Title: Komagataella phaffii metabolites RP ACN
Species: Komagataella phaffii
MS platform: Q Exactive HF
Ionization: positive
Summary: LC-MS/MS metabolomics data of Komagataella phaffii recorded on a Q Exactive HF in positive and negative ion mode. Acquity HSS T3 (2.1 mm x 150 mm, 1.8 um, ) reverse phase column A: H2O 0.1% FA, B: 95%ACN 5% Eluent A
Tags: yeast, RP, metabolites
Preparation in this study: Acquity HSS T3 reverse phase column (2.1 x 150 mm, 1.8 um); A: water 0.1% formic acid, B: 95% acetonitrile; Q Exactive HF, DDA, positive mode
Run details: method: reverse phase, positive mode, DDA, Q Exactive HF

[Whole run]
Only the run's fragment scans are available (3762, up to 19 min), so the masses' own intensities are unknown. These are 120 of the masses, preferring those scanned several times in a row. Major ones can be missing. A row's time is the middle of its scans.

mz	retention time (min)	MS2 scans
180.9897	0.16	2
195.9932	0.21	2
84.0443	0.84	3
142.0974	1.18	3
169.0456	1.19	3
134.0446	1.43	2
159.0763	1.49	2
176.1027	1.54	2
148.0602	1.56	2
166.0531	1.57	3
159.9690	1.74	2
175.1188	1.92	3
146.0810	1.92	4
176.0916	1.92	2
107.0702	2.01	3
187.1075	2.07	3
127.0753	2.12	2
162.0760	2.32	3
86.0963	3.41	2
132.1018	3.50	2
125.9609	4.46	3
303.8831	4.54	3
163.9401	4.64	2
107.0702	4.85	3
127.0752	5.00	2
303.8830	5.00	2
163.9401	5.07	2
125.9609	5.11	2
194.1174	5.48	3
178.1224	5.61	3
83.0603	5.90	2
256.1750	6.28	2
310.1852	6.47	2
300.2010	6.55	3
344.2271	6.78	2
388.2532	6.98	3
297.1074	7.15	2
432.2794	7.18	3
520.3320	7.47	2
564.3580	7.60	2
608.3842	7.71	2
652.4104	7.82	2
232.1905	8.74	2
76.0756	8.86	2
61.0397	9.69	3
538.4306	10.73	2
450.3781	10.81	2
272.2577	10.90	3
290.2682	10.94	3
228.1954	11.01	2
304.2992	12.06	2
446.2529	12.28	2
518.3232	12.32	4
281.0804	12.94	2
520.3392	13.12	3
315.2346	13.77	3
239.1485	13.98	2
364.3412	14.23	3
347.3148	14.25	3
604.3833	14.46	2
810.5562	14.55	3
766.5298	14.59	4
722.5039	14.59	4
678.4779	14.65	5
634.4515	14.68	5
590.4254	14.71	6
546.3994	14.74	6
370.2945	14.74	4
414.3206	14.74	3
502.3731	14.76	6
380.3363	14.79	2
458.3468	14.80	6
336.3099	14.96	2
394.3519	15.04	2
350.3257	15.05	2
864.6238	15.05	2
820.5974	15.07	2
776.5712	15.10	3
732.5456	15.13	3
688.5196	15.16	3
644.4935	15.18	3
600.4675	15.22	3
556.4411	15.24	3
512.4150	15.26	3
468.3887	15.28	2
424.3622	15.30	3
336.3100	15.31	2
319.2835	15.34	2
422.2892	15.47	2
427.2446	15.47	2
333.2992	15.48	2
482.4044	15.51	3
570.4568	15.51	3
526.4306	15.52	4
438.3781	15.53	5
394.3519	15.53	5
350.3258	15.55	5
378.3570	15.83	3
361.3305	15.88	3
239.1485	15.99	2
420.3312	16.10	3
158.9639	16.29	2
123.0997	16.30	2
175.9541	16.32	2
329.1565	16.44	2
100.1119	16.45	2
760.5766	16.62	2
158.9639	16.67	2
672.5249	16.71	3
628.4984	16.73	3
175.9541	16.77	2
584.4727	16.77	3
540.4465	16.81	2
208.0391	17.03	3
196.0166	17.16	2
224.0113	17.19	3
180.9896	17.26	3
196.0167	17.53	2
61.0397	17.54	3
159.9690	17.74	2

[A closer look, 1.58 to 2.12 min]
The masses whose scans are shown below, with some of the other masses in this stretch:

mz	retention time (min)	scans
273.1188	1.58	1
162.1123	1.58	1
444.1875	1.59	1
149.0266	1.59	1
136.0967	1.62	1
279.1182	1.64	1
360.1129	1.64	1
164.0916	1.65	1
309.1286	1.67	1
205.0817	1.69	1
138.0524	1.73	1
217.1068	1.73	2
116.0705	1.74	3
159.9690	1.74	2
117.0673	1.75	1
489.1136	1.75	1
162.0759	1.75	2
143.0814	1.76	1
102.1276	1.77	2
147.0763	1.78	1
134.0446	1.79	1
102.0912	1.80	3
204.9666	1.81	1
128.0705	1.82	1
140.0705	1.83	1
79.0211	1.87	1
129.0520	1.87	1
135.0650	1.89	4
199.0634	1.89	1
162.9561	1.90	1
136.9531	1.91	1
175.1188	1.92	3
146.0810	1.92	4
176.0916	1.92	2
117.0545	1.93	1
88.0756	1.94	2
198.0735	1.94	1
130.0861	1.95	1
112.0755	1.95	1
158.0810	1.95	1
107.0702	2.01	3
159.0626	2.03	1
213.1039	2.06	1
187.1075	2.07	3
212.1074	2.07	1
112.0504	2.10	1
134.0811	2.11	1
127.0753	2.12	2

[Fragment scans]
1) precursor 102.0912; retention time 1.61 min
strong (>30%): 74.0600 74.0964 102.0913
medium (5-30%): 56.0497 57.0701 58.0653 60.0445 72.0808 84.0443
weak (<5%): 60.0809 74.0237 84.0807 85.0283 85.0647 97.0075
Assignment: Ion formula C5H12NO+; adduct and structure open. (p = 1.00). Class: Carboxylic acids and derivatives. Possibly formed in the source.
Peak formulas, by exact mass: 102.0913 = C5H12NO+ precursor; 85.0647 = C5H9O+; 84.0807 = C5H10N+; 74.0964 = C4H12N+; 74.0600 = C3H8NO+; 72.0808 = C4H10N+; 60.0809 = C3H10N+; 60.0445 = C2H6NO+; 58.0653 = C3H8N+; 57.0701 = C4H9+; 56.0497 = C3H6N+

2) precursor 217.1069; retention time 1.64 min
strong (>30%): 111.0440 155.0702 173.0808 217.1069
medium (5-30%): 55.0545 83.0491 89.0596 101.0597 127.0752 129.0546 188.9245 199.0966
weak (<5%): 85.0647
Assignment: Ion formula C10H17O5+; adduct and structure open. (p = 0.99).
Peak formulas, by exact mass: 217.1069 = C10H17O5+ precursor; 199.0966 = C10H15O4+; 173.0808 = C8H13O4+; 155.0702 = C8H11O3+; 129.0546 = C6H9O3+; 127.0752 = C7H11O2+; 111.0440 = C6H7O2+; 101.0597 = C5H9O2+; 89.0596 = C4H9O2+; 85.0647 = C5H9O+; 83.0491 = C5H7O+; 55.0545 = C4H7+

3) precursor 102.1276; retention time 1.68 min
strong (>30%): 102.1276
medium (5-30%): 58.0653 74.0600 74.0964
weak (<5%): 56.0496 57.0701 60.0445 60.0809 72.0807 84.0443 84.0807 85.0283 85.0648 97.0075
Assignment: Likely formula C6H15N ([M+H]+, ion C6H16N+). (p = 0.97). Class: Organonitrogen compounds.
Structure candidates for C6H15N [M+H]+, most likely first: Triethylamine, CCN(CC)CC 0.46; none of these 0.54
Peak formulas, by exact mass: 102.1276 = C6H16N+ precursor; 74.0964 = C4H12N+; 72.0807 = C4H10N+; 60.0809 = C3H10N+; 58.0653 = C3H8N+; 57.0701 = C4H9+

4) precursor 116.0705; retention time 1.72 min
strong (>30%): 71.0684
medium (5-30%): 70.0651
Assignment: Ion formula C5H10NO2+; adduct and structure open. Possibly formed in the source. Much of the strong signal is not assigned to this ion.

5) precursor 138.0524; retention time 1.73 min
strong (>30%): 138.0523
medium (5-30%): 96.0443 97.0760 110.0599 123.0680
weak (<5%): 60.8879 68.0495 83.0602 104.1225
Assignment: Ion formula C5H9NNaO2+; adduct and structure open. Another ion of the same compound would help confirm this.

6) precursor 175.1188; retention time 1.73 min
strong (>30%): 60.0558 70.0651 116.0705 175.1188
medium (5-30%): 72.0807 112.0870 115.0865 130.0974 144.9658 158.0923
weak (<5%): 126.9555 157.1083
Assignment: Neutral formula C6H14N4O2 ([M+H]+); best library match Arginine, SMILES C(CCNC(=N)N)C(N)C(=O)O. Belongs to Organic acids and derivatives > Carboxylic acids and derivatives.
Peak formulas, by exact mass: 175.1188 = C6H15N4O2+ precursor; 158.0923 = C6H12N3O2+; 157.1083 = C6H13N4O+; 130.0974 = C5H12N3O+; 116.0705 = C5H10NO2+ (piece *CCCC(N)C(=O)O); 115.0865 = C5H11N2O+; 112.0870 = C5H10N3+; 72.0807 = C4H10N+; 70.0651 = C4H8N+

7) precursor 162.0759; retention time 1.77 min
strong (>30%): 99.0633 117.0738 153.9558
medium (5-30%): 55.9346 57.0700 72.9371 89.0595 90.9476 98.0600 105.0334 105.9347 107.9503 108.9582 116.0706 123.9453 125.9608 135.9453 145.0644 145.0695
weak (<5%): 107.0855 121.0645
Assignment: Likely formula C6H11NO4 ([M+H]+, ion C6H12NO4+). Much of the strong signal is not assigned to this ion.

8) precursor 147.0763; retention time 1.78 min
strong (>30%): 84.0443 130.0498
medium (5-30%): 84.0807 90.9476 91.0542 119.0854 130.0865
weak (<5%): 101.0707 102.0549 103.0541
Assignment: [M+H]+ of Glutamine (C5H10N2O3); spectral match. NC(=O)CCC(N)C(=O)O. Compound class: Organic acids and derivatives > Carboxylic acids and derivatives.
Peak formulas, by exact mass: 130.0498 = C5H8NO3+; 102.0549 = C4H8NO2+; 101.0707 = C4H9N2O+; 84.0443 = C4H6NO+

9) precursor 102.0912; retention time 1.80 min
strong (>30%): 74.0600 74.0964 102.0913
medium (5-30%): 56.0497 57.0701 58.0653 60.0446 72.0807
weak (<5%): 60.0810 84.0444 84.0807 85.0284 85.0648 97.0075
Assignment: Ion formula C5H12NO+; adduct and structure open. (p = 1.00).
Peak formulas, by exact mass: 102.0913 = C5H12NO+ precursor; 85.0648 = C5H9O+; 84.0807 = C5H10N+; 74.0964 = C4H12N+; 74.0600 = C3H8NO+; 72.0807 = C4H10N+; 60.0810 = C3H10N+; 60.0446 = C2H6NO+; 58.0653 = C3H8N+; 57.0701 = C4H9+; 56.0497 = C3H6N+

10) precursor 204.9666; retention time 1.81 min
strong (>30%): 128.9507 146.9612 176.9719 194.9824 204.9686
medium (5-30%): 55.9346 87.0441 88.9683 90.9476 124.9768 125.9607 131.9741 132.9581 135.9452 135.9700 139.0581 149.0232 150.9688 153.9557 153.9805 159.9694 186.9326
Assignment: Likely inorganic or metal-containing ion. (p = 0.80)

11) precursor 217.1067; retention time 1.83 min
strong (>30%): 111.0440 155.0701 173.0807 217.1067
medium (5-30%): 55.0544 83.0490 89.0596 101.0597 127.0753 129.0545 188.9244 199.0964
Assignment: Ion formula C10H17O5+; adduct and structure open. (p = 0.99).
Peak formulas, by exact mass: 217.1067 = C10H17O5+ precursor; 199.0964 = C10H15O4+; 173.0807 = C8H13O4+; 155.0701 = C8H11O3+; 129.0545 = C6H9O3+; 127.0753 = C7H11O2+; 111.0440 = C6H7O2+; 101.0597 = C5H9O2+; 89.0596 = C4H9O2+; 83.0490 = C5H7O+; 55.0544 = C4H7+

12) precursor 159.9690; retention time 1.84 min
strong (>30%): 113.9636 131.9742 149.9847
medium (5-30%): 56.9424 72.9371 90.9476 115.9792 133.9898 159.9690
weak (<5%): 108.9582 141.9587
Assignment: Likely inorganic or metal-containing ion. (p = 0.80)

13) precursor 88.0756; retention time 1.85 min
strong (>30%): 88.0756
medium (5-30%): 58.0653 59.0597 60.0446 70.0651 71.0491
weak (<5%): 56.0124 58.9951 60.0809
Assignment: Likely formula C4H9NO ([M+H]+, ion C4H10NO+). (p = 1.00).
Structure candidates for C4H9NO [M+H]+, most likely first: Butyramide, CCCC(N)=O 0.14; Isobutyramide, CC(C)C(N)=O 0.06; Morpholine, C1COCCN1 0.05; 3-ethylaziridin-2-ol, CCC1NC1O 0.04; none of these 0.71
Peak formulas, by exact mass: 88.0756 = C4H10NO+ precursor; 71.0491 = C4H7O+; 70.0651 = C4H8N+; 60.0809 = C3H10N+; 60.0446 = C2H6NO+; 58.0653 = C3H8N+

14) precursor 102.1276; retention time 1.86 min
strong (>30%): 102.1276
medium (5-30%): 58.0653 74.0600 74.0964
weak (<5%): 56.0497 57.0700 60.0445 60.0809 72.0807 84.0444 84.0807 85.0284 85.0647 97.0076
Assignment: Likely formula C6H15N ([M+H]+, ion C6H16N+). (p = 0.97). Class: Organonitrogen compounds.
Structure candidates for C6H15N [M+H]+, most likely first: Triethylamine, CCN(CC)CC 0.45; none of these 0.55
Peak formulas, by exact mass: 102.1276 = C6H16N+ precursor; 74.0964 = C4H12N+; 72.0807 = C4H10N+; 60.0809 = C3H10N+; 58.0653 = C3H8N+; 57.0700 = C4H9+

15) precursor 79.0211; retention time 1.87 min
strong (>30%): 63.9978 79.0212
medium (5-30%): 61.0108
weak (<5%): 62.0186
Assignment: Likely Dimethyl sulfoxide, C[S+](C)[O-] (C2H6OS, [M+H]+). (p = 0.78).
Structure candidates for C2H6OS [M+H]+, most likely first: Dimethyl sulfoxide, C[S+](C)[O-] 0.78; none of these 0.22
Peak formulas, by exact mass: 79.0212 = C2H7OS+ precursor; 61.0108 = C2H5S+

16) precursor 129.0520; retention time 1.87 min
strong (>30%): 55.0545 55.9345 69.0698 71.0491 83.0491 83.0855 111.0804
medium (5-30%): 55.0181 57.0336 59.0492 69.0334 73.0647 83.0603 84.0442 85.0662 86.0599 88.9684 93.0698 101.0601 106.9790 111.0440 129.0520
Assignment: Ion formula C4H10NaO3+; adduct and structure open. Another ion of the same compound would help confirm this.

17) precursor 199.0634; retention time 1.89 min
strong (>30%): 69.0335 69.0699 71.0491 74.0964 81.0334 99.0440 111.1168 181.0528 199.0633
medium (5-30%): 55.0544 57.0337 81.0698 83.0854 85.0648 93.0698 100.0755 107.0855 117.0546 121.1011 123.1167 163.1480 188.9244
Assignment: Neutral losses: H2O to 181.0528. Small ions: 107.0855 C8H11+, 93.0698 C7H9+, 85.0648 C5H9O+, 83.0854 C6H11+, 81.0698 C6H9+, 81.0334 C5H5O+, 71.0491 C4H7O+, 69.0699 C5H9+, 69.0335 C4H5O+, 57.0337 C3H5O+, 55.0544 C4H7+. Formula: undetermined. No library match.

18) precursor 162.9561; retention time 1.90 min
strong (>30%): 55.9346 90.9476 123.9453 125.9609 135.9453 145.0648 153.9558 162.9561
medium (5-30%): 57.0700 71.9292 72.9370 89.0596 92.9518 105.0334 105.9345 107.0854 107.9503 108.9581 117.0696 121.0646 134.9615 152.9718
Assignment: Likely inorganic or metal-containing ion. (p = 0.80)

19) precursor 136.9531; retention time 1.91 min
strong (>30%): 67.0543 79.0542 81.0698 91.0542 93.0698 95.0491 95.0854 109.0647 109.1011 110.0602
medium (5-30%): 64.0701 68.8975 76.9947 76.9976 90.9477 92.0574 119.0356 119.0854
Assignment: Neutral losses: CH2O2 to 90.9477. Formula: undetermined. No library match.

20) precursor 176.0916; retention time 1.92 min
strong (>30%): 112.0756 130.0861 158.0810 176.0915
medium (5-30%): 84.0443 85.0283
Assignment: Level 2: C7H13NO4 | [M+H]+ | CCNC(CCC(=O)O)C(=O)O.
Peak formulas, by exact mass: 176.0915 = C7H14NO4+ precursor; 158.0810 = C7H12NO3+; 130.0861 = C6H12NO2+; 112.0756 = C6H10NO+; 85.0283 = C4H5O2+; 84.0443 = C4H6NO+

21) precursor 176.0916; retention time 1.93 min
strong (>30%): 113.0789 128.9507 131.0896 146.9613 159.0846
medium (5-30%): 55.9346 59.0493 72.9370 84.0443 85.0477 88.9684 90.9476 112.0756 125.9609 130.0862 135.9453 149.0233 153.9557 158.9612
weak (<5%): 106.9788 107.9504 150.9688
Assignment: Likely formula C7H13NO4 ([M+H]+, ion C7H14NO4+). Much of the strong signal is not assigned to this ion.

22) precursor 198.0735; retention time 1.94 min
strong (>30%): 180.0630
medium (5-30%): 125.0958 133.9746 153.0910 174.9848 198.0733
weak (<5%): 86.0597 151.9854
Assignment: Elutes with scan 20, and the two masses fit one molecule, C7H13NO4, as [M+H]+ there and [M+Na]+ here. Going by this scan only: Tentatively 2-(ethylamino)pentanedioic acid, CCNC(CCC(=O)O)C(=O)O (C7H13NO4, [M+Na]+). (p = 0.51). Class: Carboxylic acids and derivatives. Another ion of the same compound would help confirm this.
Peak formulas, by exact mass: 198.0733 = C7H13NNaO4+ precursor; 180.0630 = C7H11NNaO3+; 86.0597 = C4H8NO+

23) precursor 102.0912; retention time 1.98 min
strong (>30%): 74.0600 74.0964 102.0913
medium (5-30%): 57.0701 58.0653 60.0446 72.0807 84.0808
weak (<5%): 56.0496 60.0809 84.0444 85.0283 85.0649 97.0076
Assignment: Ion formula C5H12NO+; adduct and structure open. (p = 1.00).
Peak formulas, by exact mass: 102.0913 = C5H12NO+ precursor; 85.0649 = C5H9O+; 84.0808 = C5H10N+; 74.0964 = C4H12N+; 74.0600 = C3H8NO+; 72.0807 = C4H10N+; 60.0809 = C3H10N+; 60.0446 = C2H6NO+; 58.0653 = C3H8N+; 57.0701 = C4H9+; 56.0496 = C3H6N+

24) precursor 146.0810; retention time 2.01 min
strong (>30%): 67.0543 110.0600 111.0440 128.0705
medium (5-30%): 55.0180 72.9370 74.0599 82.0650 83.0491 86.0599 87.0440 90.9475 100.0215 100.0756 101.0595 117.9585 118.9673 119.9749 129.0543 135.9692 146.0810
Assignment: Likely formula C6H11NO3 ([M+H]+, ion C6H12NO3+). (p = 0.80).
Peak formulas, by exact mass: 146.0810 = C6H12NO3+ precursor; 129.0543 = C6H9O3+; 128.0705 = C6H10NO2+; 111.0440 = C6H7O2+; 110.0600 = C6H8NO+; 101.0595 = C5H9O2+; 100.0756 = C5H10NO+; 87.0440 = C4H7O2+; 86.0599 = C4H8NO+; 83.0491 = C5H7O+; 82.0650 = C5H8N+; 74.0599 = C3H8NO+; 67.0543 = C5H7+; 55.0180 = C3H3O+

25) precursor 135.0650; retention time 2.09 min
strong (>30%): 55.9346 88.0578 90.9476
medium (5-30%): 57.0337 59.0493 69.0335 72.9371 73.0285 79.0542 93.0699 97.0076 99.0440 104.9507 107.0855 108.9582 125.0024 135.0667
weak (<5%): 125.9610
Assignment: Likely formula C5H10O4 ([M+H]+, ion C5H11O4+). Much of the strong signal is not assigned to this ion.

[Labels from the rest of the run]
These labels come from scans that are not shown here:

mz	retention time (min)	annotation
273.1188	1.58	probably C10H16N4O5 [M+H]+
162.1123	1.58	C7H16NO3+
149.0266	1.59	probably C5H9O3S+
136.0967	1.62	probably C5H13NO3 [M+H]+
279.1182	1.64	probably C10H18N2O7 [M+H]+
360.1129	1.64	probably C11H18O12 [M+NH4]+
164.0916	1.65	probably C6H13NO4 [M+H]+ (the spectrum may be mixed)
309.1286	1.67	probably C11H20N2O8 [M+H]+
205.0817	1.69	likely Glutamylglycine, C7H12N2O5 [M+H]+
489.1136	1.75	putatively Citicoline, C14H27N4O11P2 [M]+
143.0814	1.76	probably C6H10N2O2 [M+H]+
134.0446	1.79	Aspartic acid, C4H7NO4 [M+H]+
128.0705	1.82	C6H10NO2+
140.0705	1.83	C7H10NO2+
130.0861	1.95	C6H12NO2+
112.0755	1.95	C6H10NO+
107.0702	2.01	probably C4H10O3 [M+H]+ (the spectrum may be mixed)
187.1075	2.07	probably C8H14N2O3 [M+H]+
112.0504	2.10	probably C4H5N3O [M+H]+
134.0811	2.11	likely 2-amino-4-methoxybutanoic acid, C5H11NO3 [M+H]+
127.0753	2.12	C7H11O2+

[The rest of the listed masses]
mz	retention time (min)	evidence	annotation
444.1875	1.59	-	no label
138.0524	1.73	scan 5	probably C5H9NNaO2+
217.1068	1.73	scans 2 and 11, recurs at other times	C10H17O5+ (perhaps background, or a peak's tail)
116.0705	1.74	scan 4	probably C5H10NO2+ (the spectrum may be mixed)
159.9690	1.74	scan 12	probably an inorganic or metal-containing ion
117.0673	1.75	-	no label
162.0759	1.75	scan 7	probably C6H11NO4 [M+H]+ (the spectrum may be mixed)
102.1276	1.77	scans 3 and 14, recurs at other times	probably C6H15N [M+H]+ (perhaps background, or a peak's tail)
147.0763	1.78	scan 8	putatively Glutamine, C5H10N2O3 [M+H]+
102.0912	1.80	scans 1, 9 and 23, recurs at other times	C5H12NO+ (perhaps background, or a peak's tail)
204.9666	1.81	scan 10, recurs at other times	probably an inorganic or metal-containing ion (perhaps background, or a peak's tail)
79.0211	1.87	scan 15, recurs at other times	likely Dimethyl sulfoxide, C2H6OS [M+H]+, usually a lab contaminant (perhaps background, or a peak's tail)
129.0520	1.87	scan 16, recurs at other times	probably C4H10NaO3+ (perhaps background, or a peak's tail)
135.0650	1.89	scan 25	probably C5H10O4 [M+H]+ (the spectrum may be mixed)
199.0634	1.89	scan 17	no label
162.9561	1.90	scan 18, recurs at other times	probably an inorganic or metal-containing ion (perhaps background, or a peak's tail)
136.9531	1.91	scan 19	no label
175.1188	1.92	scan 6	putatively Arginine, C6H14N4O2 [M+H]+
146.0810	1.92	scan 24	probably C6H11NO3 [M+H]+
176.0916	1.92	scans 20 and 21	putatively CCNC(CCC(=O)O)C(=O)O, C7H13NO4 [M+H]+
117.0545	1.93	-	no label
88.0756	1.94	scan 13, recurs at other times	probably C4H9NO [M+H]+ (perhaps background, or a peak's tail)
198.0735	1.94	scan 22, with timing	tentatively 2-(ethylamino)pentanedioic acid, C7H13NO4 [M+Na]+, though it may just be [M+Na]+ of the molecule that gives 176.0916 (putatively CCNC(CCC(=O)O)C(=O)O)
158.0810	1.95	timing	probably [M+H-H2O]+ of the molecule that gives 176.0916 (putatively CCNC(CCC(=O)O)C(=O)O)
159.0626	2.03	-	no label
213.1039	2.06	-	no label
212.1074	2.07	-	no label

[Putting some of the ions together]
- At 1.92 min, 2 masses probably come from one molecule, putatively CCNC(CCC(=O)O)C(=O)O (C7H13NO4): 176.0916 [M+H]+ and 158.0810 [M+H-H2O]+.